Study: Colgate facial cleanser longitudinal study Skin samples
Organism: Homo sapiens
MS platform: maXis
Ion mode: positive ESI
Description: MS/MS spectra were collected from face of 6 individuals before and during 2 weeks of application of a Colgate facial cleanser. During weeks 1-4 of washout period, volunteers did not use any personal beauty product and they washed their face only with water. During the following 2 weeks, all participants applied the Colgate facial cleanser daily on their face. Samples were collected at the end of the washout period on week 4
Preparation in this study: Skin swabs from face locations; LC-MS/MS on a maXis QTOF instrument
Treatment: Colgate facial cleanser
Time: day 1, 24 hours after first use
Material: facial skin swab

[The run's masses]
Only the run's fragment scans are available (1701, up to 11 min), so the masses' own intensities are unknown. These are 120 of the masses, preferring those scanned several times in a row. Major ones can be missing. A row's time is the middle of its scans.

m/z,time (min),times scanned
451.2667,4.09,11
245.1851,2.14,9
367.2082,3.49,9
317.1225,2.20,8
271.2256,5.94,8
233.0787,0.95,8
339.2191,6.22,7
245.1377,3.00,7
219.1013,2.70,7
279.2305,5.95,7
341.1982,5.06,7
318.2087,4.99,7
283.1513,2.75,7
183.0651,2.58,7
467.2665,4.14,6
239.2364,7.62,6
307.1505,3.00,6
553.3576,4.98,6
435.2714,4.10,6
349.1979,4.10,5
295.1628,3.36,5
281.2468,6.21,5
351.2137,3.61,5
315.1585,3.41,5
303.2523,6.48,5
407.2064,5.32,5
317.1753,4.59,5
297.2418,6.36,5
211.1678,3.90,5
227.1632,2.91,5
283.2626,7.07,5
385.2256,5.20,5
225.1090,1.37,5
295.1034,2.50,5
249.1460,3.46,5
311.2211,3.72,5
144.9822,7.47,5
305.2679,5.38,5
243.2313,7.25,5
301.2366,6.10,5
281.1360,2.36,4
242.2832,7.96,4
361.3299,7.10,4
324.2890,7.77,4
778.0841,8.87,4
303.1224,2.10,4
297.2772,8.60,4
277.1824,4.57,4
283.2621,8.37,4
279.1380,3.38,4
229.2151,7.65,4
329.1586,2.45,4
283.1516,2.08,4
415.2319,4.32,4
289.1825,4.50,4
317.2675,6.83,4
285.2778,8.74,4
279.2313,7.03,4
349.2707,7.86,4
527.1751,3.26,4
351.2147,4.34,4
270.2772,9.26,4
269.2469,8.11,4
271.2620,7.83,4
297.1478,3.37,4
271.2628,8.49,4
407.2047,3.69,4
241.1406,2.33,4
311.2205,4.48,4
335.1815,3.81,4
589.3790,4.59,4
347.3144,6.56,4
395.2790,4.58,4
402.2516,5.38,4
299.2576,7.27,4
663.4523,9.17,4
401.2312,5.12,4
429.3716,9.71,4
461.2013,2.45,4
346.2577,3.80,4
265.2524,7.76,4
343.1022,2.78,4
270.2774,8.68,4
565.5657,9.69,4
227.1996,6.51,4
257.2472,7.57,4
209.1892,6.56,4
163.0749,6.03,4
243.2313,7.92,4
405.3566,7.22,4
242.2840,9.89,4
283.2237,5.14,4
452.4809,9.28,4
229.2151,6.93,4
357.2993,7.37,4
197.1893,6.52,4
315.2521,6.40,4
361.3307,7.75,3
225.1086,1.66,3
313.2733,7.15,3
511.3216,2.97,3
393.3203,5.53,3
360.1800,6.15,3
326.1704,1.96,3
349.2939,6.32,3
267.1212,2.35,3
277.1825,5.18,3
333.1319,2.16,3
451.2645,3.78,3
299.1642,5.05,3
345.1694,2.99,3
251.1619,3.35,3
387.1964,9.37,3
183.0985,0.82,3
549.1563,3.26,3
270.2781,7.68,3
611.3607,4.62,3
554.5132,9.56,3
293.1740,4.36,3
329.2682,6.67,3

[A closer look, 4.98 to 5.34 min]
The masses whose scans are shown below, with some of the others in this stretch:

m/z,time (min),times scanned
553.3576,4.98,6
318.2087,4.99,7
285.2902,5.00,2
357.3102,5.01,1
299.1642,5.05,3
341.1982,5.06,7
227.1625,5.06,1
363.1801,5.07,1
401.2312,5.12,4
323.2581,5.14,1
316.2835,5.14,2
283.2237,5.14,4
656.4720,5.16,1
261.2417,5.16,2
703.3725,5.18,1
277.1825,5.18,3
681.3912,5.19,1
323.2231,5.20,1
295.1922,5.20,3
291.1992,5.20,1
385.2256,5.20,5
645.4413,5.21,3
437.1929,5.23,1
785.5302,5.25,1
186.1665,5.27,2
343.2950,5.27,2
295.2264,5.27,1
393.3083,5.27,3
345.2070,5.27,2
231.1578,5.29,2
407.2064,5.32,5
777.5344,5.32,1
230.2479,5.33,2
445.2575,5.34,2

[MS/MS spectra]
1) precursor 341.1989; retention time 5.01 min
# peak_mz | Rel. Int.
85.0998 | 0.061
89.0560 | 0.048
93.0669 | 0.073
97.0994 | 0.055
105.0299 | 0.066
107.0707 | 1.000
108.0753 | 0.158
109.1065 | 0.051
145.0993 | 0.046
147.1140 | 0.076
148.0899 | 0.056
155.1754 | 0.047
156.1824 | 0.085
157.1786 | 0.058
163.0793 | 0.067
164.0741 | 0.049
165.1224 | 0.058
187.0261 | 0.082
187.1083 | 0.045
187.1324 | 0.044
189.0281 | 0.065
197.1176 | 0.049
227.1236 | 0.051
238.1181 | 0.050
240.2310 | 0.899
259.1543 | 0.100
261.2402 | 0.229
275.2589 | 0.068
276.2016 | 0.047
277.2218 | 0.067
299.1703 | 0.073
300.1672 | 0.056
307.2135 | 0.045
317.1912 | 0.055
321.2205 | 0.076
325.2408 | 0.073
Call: Tentatively 2-(2-undecoxyethoxy)ethyl hydrogen sulfate, CCCCCCCCCCCOCCOCCOS(=O)(=O)O or a related isomer (C15H32O6S, [M+H]+). Confidence 0.62. Likely class: Organic sulfuric acids and derivatives. This scan alone may not settle the call.
Peaks: m/z 85.0998 C6H13+; m/z 107.0707 C4H11O3+; m/z 163.0793 C7H15O2S+; m/z 187.0261 C4H11O6S+; m/z 187.1324 C10H19O3+; m/z 259.1543 C13H23O5+; m/z 261.2402 C15H33O3+

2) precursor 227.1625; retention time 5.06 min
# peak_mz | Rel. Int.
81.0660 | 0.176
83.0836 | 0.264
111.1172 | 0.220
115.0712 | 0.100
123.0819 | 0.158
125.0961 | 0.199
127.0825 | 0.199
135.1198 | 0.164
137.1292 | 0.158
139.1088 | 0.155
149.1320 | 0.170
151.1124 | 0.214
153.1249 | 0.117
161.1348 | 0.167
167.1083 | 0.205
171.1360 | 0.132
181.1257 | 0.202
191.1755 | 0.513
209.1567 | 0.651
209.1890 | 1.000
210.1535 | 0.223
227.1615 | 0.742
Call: Ion formula C13H23O3+; adduct and structure open. This scan alone may not settle the call. Much of the strong signal is not assigned to this ion.

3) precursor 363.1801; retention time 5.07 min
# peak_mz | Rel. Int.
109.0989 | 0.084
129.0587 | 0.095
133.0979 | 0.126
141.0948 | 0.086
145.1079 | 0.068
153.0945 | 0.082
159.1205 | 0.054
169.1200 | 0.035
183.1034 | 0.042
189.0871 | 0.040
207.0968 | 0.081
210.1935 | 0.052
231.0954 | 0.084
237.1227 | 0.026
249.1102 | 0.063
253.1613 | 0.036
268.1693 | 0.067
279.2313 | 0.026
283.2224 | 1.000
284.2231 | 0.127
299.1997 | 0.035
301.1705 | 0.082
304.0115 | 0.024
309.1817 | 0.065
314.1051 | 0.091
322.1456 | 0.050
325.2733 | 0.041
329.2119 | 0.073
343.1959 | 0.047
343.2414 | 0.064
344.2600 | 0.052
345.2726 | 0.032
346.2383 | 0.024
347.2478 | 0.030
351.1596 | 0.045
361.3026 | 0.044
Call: Appears at about the same time as scan 1, and together they fit one molecule, C15H32O6S, as [M+H]+ there and [M+Na]+ here. That would make the ion C15H32NaO6S+.
Peaks: m/z 159.1205 C9H19S+; m/z 283.2224 C15H32NaO3+
Possible structures for C15H32O6S [M+Na]+ (probability): 2-(2-undecoxyethoxy)ethyl hydrogen sulfate, CCCCCCCCCCCOCCOCCOS(=O)(=O)O: 18%; (3-dodecoxy-2-hydroxypropyl) hydrogen sulfate, CCCCCCCCCCCCOCC(O)COS(=O)(=O)O: 9%; (2-dodecoxy-3-hydroxypropyl) hydrogen sulfate, CCCCCCCCCCCCOC(CO)COS(=O)(=O)O: 3%; not listed: 70%

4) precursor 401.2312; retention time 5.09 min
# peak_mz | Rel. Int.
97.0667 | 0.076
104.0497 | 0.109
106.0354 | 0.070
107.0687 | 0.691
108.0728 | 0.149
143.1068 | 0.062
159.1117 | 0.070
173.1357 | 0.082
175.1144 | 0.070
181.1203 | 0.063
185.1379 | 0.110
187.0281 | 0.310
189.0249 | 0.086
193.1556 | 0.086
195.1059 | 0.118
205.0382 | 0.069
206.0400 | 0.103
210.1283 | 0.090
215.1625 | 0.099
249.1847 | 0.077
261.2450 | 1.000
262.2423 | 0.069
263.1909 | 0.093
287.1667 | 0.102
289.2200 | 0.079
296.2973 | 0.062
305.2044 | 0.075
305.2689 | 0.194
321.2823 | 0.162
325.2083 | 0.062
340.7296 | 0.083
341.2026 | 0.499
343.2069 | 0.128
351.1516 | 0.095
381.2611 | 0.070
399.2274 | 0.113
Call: Ion formula probably C24H33O5+. This scan alone may not settle the call. Much of the strong signal is not assigned to this ion.

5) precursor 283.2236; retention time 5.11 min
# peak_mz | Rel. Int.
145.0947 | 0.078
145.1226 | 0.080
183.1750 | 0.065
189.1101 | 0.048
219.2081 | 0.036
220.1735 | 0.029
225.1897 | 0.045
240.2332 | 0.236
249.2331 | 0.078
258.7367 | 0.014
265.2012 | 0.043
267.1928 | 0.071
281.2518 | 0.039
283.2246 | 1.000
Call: Neutral losses: CH2O2 + H2O to 219.2081. By mass alone: 145.1226 C8H17O2+. Formula: undetermined. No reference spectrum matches.

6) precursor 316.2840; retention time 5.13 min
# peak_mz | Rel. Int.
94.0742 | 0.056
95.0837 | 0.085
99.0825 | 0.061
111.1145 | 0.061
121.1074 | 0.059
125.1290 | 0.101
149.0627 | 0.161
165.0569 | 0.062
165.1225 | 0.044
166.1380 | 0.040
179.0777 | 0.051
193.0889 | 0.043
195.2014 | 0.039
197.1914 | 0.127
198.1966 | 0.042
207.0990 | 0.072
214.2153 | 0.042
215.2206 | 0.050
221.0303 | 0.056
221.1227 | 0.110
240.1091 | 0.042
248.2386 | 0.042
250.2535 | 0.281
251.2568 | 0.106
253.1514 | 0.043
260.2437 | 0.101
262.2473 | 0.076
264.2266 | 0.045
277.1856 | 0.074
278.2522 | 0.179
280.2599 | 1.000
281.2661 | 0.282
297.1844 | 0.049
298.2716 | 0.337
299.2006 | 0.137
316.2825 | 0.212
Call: Ion formula C18H38NO3+; adduct and structure open.

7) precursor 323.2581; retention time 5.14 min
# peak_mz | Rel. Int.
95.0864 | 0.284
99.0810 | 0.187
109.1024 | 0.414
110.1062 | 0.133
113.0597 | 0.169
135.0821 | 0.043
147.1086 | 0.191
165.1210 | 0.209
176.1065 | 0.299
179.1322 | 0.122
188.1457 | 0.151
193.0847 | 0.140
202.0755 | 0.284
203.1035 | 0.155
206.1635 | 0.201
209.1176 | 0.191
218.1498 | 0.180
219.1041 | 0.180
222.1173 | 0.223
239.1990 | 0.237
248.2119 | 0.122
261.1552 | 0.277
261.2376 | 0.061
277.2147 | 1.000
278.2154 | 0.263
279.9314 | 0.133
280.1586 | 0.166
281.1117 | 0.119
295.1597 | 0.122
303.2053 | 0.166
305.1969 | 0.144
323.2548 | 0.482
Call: Ion formula probably C20H35O3+. Much of the strong signal is not assigned to this ion.

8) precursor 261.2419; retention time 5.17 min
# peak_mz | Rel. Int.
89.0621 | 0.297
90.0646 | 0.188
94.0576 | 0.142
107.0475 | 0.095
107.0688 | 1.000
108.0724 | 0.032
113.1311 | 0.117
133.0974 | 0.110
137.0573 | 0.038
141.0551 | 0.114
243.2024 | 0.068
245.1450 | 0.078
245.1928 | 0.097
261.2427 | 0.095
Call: C15H33O3+; most likely C15H32O3 as [M+H]+. No structure assigned. Confidence 0.73.
Peaks: m/z 107.0688 C4H11O3+; m/z 113.1311 C8H17+; m/z 261.2427 C15H33O3+ (precursor)
Possible structures for C15H32O3 [M+H]+ (probability): 2-[2-(4-methyldecoxy)ethoxy]ethanol, CCCCCCC(C)CCCOCCOCCO: 5%; 2-[2-(2-methyldecoxy)ethoxy]ethanol, CCCCCCCCC(C)COCCOCCO: 4%; 2-(2-undecan-5-yloxyethoxy)ethanol, CCCCCCC(CCCC)OCCOCCO: 4%; 2-(2-undecoxyethoxy)ethanol, CCCCCCCCCCCOCCOCCO: 3%; 2-[2-(3-methyldecoxy)ethoxy]ethanol, CCCCCCCC(C)CCOCCOCCO: 3%; not listed: 81%

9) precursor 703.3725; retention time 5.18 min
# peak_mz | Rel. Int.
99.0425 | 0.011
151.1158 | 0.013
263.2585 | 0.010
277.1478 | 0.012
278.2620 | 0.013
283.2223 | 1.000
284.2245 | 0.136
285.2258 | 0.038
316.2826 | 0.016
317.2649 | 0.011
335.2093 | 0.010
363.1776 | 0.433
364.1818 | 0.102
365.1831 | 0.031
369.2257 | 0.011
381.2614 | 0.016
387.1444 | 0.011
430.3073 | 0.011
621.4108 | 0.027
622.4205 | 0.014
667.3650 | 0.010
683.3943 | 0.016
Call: Ion formula probably C30H64NaO12S2+. Confidence 0.86.
Peaks: m/z 283.2223 C15H32NaO3+

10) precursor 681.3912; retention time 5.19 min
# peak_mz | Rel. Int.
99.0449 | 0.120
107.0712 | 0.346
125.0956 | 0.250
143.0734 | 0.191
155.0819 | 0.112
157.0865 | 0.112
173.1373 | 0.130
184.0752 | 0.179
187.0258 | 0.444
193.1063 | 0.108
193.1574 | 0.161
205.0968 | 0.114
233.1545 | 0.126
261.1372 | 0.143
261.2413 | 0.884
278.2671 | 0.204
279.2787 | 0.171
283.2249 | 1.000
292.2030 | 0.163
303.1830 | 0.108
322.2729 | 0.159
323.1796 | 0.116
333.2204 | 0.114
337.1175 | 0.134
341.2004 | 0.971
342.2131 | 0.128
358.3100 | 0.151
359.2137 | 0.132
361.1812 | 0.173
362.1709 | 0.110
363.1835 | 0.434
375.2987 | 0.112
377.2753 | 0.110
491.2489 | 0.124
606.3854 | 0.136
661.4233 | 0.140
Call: Ion formula probably C30H65O12S2+. Another ion of the same compound would help confirm this. Confidence 0.84.
Peaks: m/z 99.0449 C5H7O2+; m/z 107.0712 C4H11O3+; m/z 125.0956 C8H13O+; m/z 157.0865 C8H13O3+; m/z 187.0258 C4H11O6S+; m/z 193.1574 C13H21O+; m/z 261.2413 C15H33O3+; m/z 283.2249 C17H31O3+; m/z 333.2204 C24H29O+; m/z 341.2004 C15H33O6S+; m/z 363.1835 C17H31O6S+; m/z 491.2489 C20H43O11S+

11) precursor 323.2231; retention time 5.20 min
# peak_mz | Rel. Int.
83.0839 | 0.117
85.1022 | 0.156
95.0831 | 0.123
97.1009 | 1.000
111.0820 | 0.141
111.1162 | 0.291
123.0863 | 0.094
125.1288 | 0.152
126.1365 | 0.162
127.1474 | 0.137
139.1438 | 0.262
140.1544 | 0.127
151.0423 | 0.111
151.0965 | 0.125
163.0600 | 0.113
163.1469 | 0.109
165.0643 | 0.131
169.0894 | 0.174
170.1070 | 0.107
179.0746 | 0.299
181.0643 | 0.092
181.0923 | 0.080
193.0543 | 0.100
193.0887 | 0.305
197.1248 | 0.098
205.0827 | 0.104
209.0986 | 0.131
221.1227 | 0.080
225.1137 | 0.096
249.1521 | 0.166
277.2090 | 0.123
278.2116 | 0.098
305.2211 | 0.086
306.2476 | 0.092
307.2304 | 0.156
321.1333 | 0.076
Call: By mass alone: 127.1474 C9H19+, 111.1162 C8H15+, 97.1009 C7H13+, 85.1022 C6H13+, 83.0839 C6H11+. Tentative formulas, best first: C20H27N4+, score 0.25. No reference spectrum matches.

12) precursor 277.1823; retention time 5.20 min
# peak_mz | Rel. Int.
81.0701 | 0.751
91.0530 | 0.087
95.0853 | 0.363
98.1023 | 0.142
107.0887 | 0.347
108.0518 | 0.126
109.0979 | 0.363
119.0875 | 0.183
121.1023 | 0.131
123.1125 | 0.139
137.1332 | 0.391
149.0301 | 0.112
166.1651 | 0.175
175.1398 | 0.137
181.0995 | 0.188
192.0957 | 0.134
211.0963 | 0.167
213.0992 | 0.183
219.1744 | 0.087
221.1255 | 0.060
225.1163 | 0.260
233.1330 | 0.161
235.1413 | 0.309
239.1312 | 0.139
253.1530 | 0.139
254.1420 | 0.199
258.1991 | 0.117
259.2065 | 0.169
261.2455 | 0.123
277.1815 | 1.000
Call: Ion formula probably C14H29O3S+. This scan alone may not settle the call. Much of the strong signal is not assigned to this ion.

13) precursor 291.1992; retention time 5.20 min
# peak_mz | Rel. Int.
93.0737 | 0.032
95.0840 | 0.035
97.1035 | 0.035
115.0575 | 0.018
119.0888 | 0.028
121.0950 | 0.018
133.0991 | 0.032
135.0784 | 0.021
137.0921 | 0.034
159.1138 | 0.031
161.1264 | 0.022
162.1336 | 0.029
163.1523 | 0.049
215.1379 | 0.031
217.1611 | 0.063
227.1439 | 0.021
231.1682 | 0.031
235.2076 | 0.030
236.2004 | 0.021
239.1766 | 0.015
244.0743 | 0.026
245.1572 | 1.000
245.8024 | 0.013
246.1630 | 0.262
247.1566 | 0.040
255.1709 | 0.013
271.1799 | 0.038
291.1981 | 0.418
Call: Neutral losses: C2H6O to 245.1572. Tentative formulas, best first: C15H31O3S+, score 0.28. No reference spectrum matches.

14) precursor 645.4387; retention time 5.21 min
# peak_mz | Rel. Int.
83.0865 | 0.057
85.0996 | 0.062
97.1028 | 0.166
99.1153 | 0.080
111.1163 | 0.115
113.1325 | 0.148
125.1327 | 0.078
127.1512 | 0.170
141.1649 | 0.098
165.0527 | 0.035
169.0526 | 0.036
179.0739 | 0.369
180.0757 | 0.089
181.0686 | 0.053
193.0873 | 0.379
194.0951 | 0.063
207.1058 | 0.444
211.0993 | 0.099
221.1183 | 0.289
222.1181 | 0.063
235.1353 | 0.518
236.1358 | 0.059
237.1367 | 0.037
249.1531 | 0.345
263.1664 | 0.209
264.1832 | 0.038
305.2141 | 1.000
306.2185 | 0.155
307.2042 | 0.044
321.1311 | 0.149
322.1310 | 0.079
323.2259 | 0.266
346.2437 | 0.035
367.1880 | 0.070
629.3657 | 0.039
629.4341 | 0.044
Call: Ion formula C32H69O8S2+; adduct and structure open. Confidence 0.95.
Peaks: m/z 83.0865 C6H11+; m/z 85.0996 C6H13+; m/z 99.1153 C7H15+; m/z 111.1163 C8H15+; m/z 113.1325 C8H17+; m/z 125.1327 C9H17+; m/z 179.0739 C7H15O3S+; m/z 181.0686 C10H13OS+; m/z 193.0873 C8H17O3S+; m/z 207.1058 C9H19O3S+; m/z 211.0993 C8H19O4S+; m/z 235.1353 C11H23O3S+; m/z 249.1531 C12H25O3S+; m/z 263.1664 C13H27O3S+; m/z 305.2141 C16H33O3S+; m/z 323.2259 C16H35O4S+

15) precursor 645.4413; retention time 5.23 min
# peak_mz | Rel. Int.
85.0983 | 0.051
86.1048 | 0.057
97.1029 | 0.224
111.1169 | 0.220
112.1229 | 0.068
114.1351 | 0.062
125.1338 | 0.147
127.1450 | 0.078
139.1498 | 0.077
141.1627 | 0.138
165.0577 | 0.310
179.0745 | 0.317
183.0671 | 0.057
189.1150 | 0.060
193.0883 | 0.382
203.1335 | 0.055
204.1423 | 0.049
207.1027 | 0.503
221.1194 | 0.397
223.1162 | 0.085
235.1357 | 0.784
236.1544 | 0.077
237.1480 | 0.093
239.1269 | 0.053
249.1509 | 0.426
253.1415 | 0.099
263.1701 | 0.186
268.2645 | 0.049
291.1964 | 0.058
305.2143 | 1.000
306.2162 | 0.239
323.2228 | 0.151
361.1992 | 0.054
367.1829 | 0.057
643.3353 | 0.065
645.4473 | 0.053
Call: Ion formula C32H69O8S2+; adduct and structure open. Confidence 0.95.
Peaks: m/z 111.1169 C8H15+; m/z 141.1627 C10H21+; m/z 165.0577 C6H13O3S+; m/z 179.0745 C7H15O3S+; m/z 183.0671 C6H15O4S+; m/z 193.0883 C8H17O3S+; m/z 207.1027 C9H19O3S+; m/z 221.1194 C10H21O3S+; m/z 235.1357 C11H23O3S+; m/z 237.1480 C14H21O3+; m/z 239.1269 C13H19O4+; m/z 249.1509 C12H25O3S+; m/z 253.1415 C14H21O4+; m/z 305.2143 C16H33O3S+; m/z 645.4473 C32H69O8S2+ (precursor)

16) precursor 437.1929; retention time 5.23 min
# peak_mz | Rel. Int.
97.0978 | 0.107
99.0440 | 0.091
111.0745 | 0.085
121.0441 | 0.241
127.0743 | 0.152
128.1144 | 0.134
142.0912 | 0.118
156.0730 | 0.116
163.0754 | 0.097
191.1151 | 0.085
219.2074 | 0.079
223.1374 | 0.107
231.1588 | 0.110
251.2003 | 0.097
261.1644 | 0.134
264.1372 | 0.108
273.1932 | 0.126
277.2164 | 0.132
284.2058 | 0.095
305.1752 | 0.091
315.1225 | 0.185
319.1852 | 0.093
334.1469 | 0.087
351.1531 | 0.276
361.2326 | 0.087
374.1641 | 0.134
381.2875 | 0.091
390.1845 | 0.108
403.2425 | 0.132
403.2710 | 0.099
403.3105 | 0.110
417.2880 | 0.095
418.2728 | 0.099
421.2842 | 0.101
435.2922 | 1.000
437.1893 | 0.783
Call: Ion formula probably C24H30NaO6+. This scan alone may not settle the call. Much of the strong signal is not assigned to this ion.

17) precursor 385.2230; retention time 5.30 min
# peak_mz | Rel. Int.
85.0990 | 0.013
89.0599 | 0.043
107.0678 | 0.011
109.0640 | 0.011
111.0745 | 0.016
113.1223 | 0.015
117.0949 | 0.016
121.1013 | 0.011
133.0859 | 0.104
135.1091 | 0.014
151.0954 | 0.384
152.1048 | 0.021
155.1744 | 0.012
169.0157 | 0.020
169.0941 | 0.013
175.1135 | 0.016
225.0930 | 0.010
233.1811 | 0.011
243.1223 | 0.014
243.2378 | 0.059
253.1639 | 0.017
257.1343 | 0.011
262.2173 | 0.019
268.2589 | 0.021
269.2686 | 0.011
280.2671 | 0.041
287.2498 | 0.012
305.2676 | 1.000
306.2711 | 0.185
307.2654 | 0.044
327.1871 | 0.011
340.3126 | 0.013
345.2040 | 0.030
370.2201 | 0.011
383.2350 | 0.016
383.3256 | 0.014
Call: Tentatively 2-[2-(2-undecoxyethoxy)ethoxy]ethyl hydrogen sulfate, CCCCCCCCCCCOCCOCCOCCOS(=O)(=O)O or a related isomer (C17H36O7S, [M+H]+). Confidence 0.60. Likely class: Organic sulfuric acids and derivatives.
Peaks: m/z 89.0599 C4H9O2+; m/z 133.0859 C6H13O3+; m/z 151.0954 C6H15O4+; m/z 305.2676 C17H37O4+

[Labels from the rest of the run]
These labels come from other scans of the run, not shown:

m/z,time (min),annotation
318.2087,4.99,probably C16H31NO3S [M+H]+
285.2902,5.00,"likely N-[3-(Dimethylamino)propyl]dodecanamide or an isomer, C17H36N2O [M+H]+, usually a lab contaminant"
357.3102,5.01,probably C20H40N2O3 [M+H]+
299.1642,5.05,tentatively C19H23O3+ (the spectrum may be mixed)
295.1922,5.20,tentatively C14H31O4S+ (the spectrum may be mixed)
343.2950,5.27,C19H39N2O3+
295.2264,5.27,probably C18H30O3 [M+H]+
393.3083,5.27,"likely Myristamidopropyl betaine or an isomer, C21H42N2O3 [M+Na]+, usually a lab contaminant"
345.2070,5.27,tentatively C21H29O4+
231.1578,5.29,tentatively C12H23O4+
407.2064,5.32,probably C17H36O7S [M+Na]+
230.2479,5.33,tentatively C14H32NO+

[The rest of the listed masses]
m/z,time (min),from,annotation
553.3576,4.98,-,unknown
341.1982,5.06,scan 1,"tentatively 2-(2-undecoxyethoxy)ethyl hydrogen sulfate or an isomer, C15H32O6S [M+H]+, usually a lab contaminant"
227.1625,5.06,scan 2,probably C13H23O3+ (the spectrum may be mixed)
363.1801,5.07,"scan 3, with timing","probably [M+Na]+ of the molecule that gives 341.1982 (tentatively 2-(2-undecoxyethoxy)ethyl hydrogen sulfate or an isomer), usually a lab contaminant"
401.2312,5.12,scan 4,tentatively C24H33O5+ (the spectrum may be mixed)
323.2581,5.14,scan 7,tentatively C20H35O3+ (the spectrum may be mixed)
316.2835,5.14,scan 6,probably C18H38NO3+
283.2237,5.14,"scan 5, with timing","probably [M+Na]+ of the molecule that gives 261.2417 (C15H32O3), in a PEG-type series, so probably a contaminant"
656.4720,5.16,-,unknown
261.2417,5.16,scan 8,"probably C15H32O3 [M+H]+, in a PEG-type series, so probably a contaminant"
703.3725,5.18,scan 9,tentatively C30H64NaO12S2+
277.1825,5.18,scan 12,tentatively C14H29O3S+ (the spectrum may be mixed)
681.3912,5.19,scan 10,tentatively C30H65O12S2+
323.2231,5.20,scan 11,unknown
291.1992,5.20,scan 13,unknown
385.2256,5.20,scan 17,"tentatively 2-[2-(2-undecoxyethoxy)ethoxy]ethyl hydrogen sulfate or an isomer, C17H36O7S [M+H]+, usually a lab contaminant"
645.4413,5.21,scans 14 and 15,C32H69O8S2+
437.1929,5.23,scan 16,tentatively C24H30NaO6+ (the spectrum may be mixed)
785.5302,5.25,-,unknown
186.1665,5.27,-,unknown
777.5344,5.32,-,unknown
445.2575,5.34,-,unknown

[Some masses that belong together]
- At 5.06 min, 2 masses probably come from one molecule, tentatively 2-(2-undecoxyethoxy)ethyl hydrogen sulfate or an isomer (C15H32O6S), usually a lab contaminant: 341.1982 [M+H]+ and 363.1801 [M+Na]+.
- At 5.16 min, 2 masses probably come from one molecule, C15H32O3, in a PEG-type series, so probably a contaminant: 261.2417 [M+H]+ and 283.2237 [M+Na]+.